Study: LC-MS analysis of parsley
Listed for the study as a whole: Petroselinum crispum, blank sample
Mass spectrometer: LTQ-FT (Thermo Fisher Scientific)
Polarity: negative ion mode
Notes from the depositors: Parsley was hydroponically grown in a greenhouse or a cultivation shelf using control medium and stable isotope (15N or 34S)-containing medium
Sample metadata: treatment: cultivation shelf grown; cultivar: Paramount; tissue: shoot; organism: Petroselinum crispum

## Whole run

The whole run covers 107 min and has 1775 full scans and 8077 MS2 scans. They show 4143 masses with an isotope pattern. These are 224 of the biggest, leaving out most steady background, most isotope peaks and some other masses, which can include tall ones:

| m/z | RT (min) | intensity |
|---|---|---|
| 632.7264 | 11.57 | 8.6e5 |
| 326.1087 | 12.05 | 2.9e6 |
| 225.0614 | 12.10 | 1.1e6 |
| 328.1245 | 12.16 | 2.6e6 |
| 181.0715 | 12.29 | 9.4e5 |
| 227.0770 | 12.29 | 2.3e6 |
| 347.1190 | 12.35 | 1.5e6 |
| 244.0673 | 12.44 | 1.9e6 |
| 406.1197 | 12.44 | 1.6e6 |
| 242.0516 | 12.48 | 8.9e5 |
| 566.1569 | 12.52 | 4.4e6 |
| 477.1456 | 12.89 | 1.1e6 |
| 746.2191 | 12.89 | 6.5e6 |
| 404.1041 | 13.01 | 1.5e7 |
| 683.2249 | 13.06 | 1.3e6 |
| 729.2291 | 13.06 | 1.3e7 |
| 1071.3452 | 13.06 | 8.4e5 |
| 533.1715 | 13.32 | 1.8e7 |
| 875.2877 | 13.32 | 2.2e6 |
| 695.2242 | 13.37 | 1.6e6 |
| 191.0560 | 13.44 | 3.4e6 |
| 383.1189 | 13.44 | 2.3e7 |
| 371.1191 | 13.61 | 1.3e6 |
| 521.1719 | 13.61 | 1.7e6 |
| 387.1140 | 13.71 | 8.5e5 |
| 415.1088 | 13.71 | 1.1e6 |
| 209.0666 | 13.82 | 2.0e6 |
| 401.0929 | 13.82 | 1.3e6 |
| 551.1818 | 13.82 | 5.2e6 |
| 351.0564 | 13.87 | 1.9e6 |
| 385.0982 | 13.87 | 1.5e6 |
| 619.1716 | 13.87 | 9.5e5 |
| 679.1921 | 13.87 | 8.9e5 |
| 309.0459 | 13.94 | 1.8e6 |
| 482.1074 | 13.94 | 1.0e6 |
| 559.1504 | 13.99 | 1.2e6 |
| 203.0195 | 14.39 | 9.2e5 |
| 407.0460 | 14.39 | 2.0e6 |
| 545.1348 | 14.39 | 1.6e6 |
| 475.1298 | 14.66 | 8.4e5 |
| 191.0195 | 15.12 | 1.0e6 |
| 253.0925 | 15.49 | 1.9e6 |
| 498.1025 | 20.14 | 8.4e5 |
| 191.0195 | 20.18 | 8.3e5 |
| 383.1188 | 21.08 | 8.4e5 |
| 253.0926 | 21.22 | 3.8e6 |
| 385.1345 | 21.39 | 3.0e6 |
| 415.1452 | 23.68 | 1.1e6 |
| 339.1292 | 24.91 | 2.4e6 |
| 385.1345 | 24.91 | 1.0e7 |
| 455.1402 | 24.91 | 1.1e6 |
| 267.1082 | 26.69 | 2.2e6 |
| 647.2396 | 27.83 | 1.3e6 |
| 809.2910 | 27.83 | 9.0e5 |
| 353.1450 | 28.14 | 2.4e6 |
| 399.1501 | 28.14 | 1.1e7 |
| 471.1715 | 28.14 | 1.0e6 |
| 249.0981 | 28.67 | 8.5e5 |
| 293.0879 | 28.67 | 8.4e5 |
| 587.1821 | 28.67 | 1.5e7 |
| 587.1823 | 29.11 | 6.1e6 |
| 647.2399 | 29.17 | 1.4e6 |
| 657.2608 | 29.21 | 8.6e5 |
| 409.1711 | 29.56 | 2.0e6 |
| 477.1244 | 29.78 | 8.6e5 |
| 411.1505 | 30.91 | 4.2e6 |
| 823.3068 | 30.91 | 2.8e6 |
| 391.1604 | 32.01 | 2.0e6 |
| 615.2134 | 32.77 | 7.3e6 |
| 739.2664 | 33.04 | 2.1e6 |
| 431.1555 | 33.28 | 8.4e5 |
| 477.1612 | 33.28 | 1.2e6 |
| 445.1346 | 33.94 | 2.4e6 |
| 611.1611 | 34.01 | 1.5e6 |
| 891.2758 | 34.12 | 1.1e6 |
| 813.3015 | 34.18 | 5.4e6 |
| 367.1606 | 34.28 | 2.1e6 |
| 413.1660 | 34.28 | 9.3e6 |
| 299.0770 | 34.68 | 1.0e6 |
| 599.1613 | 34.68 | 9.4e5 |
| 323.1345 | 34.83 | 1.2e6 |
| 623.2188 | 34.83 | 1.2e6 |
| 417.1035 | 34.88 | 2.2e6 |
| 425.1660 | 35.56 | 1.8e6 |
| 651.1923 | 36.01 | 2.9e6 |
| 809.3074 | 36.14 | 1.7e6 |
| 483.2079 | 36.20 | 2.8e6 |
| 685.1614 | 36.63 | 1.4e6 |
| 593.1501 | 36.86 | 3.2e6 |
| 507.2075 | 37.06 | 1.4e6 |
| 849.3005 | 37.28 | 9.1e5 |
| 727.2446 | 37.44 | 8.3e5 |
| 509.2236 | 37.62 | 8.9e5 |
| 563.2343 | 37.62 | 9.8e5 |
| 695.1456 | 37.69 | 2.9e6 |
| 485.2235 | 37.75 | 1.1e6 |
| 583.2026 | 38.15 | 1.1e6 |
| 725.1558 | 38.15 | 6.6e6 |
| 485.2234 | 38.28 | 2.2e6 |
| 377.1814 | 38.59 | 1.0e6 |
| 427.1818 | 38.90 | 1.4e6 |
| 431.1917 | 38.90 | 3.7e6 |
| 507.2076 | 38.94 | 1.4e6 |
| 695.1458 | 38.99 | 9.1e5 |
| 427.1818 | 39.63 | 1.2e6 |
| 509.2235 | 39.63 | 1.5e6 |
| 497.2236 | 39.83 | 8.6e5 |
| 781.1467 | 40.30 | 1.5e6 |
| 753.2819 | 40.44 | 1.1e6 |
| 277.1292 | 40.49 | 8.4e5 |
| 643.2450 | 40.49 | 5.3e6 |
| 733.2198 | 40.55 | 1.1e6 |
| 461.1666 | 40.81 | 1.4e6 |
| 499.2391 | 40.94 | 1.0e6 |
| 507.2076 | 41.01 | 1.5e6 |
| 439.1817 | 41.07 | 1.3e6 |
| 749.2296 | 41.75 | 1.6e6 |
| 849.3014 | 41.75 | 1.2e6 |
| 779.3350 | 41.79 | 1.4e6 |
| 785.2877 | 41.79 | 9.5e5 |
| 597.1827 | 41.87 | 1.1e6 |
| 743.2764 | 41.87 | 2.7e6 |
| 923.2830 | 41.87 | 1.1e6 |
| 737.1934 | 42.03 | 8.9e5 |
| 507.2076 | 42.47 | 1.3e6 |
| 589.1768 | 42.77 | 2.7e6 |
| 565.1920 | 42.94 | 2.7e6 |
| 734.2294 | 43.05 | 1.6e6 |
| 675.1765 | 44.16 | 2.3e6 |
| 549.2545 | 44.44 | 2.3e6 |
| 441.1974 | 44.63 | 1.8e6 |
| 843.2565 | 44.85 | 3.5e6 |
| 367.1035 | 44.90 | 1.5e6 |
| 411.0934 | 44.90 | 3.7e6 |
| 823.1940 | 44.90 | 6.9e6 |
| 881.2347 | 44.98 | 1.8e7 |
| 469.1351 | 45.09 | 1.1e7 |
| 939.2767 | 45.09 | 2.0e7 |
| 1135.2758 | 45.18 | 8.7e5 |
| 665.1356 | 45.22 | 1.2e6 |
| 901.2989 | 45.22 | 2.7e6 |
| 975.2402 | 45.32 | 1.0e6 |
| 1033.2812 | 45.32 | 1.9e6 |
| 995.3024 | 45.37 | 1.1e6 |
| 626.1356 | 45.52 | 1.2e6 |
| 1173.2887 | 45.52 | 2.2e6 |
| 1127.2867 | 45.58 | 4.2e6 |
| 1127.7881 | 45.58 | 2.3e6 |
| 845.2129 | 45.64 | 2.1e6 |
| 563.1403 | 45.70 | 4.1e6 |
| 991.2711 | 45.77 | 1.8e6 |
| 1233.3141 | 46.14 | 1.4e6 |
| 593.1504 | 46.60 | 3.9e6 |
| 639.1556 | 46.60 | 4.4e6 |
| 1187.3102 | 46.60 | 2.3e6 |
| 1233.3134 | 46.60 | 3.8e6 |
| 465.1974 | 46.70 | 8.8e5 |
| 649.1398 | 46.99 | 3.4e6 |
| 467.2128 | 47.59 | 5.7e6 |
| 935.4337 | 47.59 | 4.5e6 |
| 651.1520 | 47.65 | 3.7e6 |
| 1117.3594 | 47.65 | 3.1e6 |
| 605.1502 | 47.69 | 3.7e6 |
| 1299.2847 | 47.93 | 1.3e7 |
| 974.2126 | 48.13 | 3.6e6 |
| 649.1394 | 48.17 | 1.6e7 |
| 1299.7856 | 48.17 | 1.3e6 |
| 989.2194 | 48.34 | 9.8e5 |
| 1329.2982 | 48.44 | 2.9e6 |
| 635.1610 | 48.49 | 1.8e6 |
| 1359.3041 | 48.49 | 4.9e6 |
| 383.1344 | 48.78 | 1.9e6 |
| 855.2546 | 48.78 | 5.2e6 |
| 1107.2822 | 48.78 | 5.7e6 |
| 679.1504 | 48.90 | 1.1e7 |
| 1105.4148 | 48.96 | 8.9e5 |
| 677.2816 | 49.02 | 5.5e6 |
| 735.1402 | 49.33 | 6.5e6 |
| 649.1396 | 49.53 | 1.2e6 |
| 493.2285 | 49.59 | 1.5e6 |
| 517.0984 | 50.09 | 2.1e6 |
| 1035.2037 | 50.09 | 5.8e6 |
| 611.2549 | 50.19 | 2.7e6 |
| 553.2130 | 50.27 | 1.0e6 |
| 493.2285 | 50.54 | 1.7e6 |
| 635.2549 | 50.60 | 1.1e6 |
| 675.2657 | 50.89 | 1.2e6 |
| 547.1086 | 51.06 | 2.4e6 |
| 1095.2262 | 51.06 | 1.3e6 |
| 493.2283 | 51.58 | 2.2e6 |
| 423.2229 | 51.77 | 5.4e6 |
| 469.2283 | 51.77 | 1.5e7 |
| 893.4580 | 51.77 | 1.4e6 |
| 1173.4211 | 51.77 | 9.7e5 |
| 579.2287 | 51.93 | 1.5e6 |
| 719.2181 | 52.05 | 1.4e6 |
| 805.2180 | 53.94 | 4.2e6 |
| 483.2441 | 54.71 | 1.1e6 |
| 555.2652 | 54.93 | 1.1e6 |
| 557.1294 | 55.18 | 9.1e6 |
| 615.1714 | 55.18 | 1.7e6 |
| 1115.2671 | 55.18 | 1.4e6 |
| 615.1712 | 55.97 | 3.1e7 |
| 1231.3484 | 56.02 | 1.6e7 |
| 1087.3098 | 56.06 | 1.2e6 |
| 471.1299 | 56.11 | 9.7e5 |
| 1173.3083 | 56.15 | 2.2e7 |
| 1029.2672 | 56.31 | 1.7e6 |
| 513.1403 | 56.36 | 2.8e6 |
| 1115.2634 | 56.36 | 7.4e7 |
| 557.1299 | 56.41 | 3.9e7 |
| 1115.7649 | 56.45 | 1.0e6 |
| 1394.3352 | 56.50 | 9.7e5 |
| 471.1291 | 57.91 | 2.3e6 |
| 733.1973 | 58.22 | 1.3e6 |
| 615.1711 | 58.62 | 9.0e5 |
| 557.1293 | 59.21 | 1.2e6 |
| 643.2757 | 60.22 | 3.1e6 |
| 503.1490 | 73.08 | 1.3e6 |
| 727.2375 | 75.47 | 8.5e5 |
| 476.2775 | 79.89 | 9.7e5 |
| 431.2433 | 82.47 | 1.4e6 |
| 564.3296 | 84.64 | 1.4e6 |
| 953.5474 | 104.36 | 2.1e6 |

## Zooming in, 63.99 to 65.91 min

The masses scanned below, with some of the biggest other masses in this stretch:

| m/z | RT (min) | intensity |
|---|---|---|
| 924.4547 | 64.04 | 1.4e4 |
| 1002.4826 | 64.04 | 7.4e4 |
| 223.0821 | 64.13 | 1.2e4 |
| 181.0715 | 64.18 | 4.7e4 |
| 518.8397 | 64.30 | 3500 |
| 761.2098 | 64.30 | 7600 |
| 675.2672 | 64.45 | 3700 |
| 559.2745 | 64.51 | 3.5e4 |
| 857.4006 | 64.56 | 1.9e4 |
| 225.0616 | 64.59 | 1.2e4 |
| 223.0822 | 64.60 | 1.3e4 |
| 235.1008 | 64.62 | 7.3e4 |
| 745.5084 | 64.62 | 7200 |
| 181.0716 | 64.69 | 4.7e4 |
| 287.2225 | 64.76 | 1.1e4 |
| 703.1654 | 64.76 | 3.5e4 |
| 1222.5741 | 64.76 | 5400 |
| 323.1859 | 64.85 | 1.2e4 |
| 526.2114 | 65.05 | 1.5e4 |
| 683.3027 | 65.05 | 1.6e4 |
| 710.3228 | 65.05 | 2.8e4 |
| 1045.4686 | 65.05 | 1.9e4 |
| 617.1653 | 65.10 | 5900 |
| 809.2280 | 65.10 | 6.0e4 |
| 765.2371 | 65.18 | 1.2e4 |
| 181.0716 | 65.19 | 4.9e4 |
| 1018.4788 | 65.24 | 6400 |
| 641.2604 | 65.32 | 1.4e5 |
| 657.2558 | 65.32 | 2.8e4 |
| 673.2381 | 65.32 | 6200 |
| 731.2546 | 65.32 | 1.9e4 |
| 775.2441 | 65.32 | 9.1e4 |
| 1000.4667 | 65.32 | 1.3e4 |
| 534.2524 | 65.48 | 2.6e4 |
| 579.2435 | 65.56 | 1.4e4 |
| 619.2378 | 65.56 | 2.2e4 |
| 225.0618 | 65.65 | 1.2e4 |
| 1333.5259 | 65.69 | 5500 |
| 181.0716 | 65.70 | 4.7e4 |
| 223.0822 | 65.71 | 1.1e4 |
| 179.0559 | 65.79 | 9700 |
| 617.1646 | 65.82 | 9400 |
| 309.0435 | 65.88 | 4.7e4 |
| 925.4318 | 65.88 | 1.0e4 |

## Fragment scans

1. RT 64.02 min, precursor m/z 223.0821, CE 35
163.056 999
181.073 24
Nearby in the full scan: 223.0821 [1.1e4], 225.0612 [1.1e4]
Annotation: Likely formula C8H16O7 ([M-H]-, ion C8H15O7-). Some main peaks are unassigned, so the spectrum may be mixed.

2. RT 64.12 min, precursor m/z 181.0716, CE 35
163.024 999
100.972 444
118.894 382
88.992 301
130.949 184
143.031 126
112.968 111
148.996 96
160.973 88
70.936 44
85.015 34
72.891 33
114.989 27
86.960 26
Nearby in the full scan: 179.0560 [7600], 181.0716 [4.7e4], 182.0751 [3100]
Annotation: Tentative composition C6H13O6-. Some main peaks are unassigned, so the spectrum may be mixed.

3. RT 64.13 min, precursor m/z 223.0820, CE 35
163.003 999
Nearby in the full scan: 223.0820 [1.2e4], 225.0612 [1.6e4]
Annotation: Composition C8H15O7-; not identified further. A better scan would help confirm this. Some main peaks are unassigned, so the spectrum may be mixed.

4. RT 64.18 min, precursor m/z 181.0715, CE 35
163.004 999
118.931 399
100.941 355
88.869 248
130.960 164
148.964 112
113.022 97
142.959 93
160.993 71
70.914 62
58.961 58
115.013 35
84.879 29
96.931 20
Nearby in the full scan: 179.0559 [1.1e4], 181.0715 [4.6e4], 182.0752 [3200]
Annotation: Tentative composition C6H13O6-. Some main peaks are unassigned, so the spectrum may be mixed.

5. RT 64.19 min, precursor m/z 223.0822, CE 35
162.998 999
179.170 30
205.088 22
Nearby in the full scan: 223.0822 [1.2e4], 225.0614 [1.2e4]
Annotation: Composition C8H15O7-; not identified further. A better scan would help confirm this. Some main peaks are unassigned, so the spectrum may be mixed.

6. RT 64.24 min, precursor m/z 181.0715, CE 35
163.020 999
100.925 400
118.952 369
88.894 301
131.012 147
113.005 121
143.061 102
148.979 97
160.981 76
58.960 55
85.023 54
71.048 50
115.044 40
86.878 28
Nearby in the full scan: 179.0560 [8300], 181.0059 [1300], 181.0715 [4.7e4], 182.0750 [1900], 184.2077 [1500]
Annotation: Tentative composition C6H13O6-. Some main peaks are unassigned, so the spectrum may be mixed.

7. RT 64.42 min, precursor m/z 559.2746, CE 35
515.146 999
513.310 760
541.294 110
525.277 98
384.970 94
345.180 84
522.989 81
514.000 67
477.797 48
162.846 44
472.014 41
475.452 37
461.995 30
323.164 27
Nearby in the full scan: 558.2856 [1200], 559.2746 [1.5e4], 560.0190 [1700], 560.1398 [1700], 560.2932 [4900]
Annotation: Tentative composition C27H43O12-. A better scan would help confirm this. Some main peaks are unassigned, so the spectrum may be mixed.

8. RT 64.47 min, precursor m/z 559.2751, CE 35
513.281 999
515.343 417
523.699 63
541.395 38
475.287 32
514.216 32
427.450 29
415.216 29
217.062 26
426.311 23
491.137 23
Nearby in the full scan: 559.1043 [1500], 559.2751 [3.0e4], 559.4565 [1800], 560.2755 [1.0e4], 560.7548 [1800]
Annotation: Tentative composition C27H43O12-. A better scan would help confirm this. Some main peaks are unassigned, so the spectrum may be mixed.

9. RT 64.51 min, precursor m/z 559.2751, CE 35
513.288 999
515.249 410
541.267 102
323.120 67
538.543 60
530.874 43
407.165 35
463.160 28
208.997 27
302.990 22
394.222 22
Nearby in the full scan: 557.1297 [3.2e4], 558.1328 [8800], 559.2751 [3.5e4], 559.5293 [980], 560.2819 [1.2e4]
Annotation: Tentative composition C27H43O12-. A better scan would help confirm this. Some main peaks are unassigned, so the spectrum may be mixed.

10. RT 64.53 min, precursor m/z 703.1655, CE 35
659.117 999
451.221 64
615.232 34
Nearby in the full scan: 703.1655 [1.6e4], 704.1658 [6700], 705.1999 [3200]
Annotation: Tentative formulas, best first: C28H35N2O17S- 0.34. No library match.

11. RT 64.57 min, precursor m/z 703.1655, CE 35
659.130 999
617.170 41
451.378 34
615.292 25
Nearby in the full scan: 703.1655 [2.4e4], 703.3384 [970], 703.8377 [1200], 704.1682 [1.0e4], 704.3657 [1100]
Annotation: Tentative formulas, best first: C28H35N2O17S- 0.34. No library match.

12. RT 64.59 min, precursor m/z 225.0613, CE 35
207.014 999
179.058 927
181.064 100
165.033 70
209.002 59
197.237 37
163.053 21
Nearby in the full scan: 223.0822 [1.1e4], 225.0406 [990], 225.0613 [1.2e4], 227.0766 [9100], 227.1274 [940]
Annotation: Tentative composition C7H13O8-. Some main peaks are unassigned, so the spectrum may be mixed.

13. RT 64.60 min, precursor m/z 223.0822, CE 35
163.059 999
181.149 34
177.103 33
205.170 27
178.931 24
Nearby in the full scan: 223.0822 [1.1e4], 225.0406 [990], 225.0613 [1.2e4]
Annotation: Tentative composition C8H15O7-. Some main peaks are unassigned, so the spectrum may be mixed.

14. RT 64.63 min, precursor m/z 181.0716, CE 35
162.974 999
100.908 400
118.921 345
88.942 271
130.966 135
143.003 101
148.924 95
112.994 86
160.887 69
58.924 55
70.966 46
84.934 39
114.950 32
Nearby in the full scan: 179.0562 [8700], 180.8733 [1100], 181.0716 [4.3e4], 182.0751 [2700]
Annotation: Tentative composition C6H13O6-. Some main peaks are unassigned, so the spectrum may be mixed.

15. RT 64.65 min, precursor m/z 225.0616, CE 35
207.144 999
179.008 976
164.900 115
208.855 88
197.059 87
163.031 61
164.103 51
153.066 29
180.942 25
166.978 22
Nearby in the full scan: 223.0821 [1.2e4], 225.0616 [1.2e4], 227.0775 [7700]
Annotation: Tentative composition C7H13O8-. A better scan would help confirm this. Some main peaks are unassigned, so the spectrum may be mixed.

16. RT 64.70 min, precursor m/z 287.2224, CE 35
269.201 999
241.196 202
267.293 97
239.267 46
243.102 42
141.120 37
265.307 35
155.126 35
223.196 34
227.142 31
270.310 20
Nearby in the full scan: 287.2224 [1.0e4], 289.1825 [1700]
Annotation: Tentative composition C16H31O4-. Some main peaks are unassigned, so the spectrum may be mixed.

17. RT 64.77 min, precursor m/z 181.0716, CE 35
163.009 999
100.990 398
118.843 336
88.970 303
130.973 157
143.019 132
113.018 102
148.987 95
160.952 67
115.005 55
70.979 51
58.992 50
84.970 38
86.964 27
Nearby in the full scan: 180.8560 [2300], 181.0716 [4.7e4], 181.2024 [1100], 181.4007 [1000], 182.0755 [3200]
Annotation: Tentative composition C6H13O6-. Some main peaks are unassigned, so the spectrum may be mixed.

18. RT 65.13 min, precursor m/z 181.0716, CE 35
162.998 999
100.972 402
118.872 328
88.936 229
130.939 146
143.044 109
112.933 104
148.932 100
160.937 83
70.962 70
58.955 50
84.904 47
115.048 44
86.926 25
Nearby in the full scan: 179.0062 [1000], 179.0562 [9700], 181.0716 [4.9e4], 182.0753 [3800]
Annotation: Tentative composition C6H13O6-. Some main peaks are unassigned, so the spectrum may be mixed.

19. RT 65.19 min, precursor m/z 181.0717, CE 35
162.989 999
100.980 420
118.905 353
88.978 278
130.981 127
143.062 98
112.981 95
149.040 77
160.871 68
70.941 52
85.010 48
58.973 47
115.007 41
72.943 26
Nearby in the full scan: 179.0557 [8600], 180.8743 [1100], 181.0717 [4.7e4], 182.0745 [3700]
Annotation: Tentative composition C6H13O6-. Some main peaks are unassigned, so the spectrum may be mixed.

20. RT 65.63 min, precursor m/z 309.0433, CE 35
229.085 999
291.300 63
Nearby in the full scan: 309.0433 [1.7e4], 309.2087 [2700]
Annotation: Tentative composition C14H13O6S-.

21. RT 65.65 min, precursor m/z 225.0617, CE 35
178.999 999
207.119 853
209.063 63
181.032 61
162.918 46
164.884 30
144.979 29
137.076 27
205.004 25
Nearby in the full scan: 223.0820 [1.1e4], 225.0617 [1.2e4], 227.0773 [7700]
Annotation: Composition C7H13O8-; not identified further. A better scan would help confirm this. Some main peaks are unassigned, so the spectrum may be mixed.

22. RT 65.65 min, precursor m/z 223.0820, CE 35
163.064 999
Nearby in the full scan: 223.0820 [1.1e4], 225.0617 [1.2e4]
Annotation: Tentative composition C8H15O7-. Some main peaks are unassigned, so the spectrum may be mixed.

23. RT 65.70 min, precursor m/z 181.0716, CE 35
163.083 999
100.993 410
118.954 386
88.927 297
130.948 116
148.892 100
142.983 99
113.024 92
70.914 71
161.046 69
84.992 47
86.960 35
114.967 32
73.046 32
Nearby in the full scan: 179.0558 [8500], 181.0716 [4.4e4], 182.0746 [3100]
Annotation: Tentative composition C6H13O6-. Some main peaks are unassigned, so the spectrum may be mixed.

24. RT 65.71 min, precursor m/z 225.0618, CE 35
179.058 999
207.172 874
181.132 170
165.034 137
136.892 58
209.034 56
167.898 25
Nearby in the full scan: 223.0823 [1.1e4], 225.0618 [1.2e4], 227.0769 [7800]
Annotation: Tentative composition C7H13O8-. Some main peaks are unassigned, so the spectrum may be mixed.

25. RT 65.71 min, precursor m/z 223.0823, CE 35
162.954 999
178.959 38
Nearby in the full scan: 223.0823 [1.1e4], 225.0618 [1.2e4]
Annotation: Tentative composition C8H15O7-. A better scan would help confirm this. Some main peaks are unassigned, so the spectrum may be mixed.

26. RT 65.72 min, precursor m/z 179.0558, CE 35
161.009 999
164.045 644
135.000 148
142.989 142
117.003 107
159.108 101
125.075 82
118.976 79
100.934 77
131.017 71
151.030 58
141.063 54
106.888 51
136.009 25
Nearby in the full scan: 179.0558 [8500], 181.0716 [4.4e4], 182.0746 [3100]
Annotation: Tentative composition C6H11O6-. A better scan would help confirm this. Some main peaks are unassigned, so the spectrum may be mixed.

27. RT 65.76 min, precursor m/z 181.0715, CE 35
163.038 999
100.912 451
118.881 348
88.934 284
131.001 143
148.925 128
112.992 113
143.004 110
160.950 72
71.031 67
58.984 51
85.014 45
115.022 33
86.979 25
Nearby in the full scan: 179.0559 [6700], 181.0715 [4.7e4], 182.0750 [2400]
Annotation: Tentative composition C6H13O6-. Some main peaks are unassigned, so the spectrum may be mixed.

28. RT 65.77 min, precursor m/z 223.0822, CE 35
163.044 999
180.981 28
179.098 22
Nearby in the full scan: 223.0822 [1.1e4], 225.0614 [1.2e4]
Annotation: Tentative composition C8H15O7-. A better scan would help confirm this. Some main peaks are unassigned, so the spectrum may be mixed.

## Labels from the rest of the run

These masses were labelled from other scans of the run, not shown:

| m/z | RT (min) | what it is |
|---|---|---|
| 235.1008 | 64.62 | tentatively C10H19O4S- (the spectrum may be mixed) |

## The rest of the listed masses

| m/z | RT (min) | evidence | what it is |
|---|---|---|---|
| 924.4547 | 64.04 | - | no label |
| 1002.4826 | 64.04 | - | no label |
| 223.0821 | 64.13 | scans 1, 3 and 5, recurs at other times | probably C8H16O7 [M-H]- (the spectrum may be mixed) (perhaps background, or a peak's tail) |
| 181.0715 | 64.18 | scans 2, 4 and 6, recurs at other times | tentatively C6H13O6- (the spectrum may be mixed) (perhaps background, or a peak's tail) |
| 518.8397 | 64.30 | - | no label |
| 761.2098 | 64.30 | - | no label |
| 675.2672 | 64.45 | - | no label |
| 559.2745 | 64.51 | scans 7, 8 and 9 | tentatively C27H43O12- (the spectrum may be mixed) |
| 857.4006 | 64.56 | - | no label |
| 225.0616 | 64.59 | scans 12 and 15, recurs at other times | tentatively C7H13O8- (the spectrum may be mixed) (perhaps background, or a peak's tail) |
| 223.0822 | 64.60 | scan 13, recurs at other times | tentatively C8H15O7- (the spectrum may be mixed) (perhaps background, or a peak's tail) |
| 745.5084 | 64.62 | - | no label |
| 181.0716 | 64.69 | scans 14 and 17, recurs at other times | tentatively C6H13O6- (the spectrum may be mixed) (perhaps background, or a peak's tail) |
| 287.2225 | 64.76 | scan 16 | tentatively C16H31O4- (the spectrum may be mixed) |
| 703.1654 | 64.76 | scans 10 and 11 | no label |
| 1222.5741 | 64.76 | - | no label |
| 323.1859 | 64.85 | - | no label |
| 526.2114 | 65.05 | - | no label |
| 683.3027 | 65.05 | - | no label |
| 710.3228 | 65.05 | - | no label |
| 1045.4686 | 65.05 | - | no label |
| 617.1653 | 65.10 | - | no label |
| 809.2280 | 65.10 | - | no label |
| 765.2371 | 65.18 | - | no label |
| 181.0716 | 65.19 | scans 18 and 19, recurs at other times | tentatively C6H13O6- (the spectrum may be mixed) (perhaps background, or a peak's tail) |
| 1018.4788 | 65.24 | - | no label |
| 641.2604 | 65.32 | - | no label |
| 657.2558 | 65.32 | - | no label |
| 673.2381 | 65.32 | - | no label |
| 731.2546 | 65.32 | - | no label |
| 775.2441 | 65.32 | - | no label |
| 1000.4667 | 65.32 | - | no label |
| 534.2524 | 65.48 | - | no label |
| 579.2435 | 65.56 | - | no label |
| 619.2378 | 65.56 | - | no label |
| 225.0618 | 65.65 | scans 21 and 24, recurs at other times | probably C7H13O8- (the spectrum may be mixed) (perhaps background, or a peak's tail) |
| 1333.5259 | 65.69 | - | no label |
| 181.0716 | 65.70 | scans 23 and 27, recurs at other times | tentatively C6H13O6- (the spectrum may be mixed) (perhaps background, or a peak's tail) |
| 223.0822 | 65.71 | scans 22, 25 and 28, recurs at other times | tentatively C8H15O7- (the spectrum may be mixed) (perhaps background, or a peak's tail) |
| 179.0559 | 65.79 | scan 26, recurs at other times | tentatively C6H11O6- (the spectrum may be mixed) (perhaps background, or a peak's tail) |
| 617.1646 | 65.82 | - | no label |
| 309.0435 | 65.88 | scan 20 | tentatively C14H13O6S- |
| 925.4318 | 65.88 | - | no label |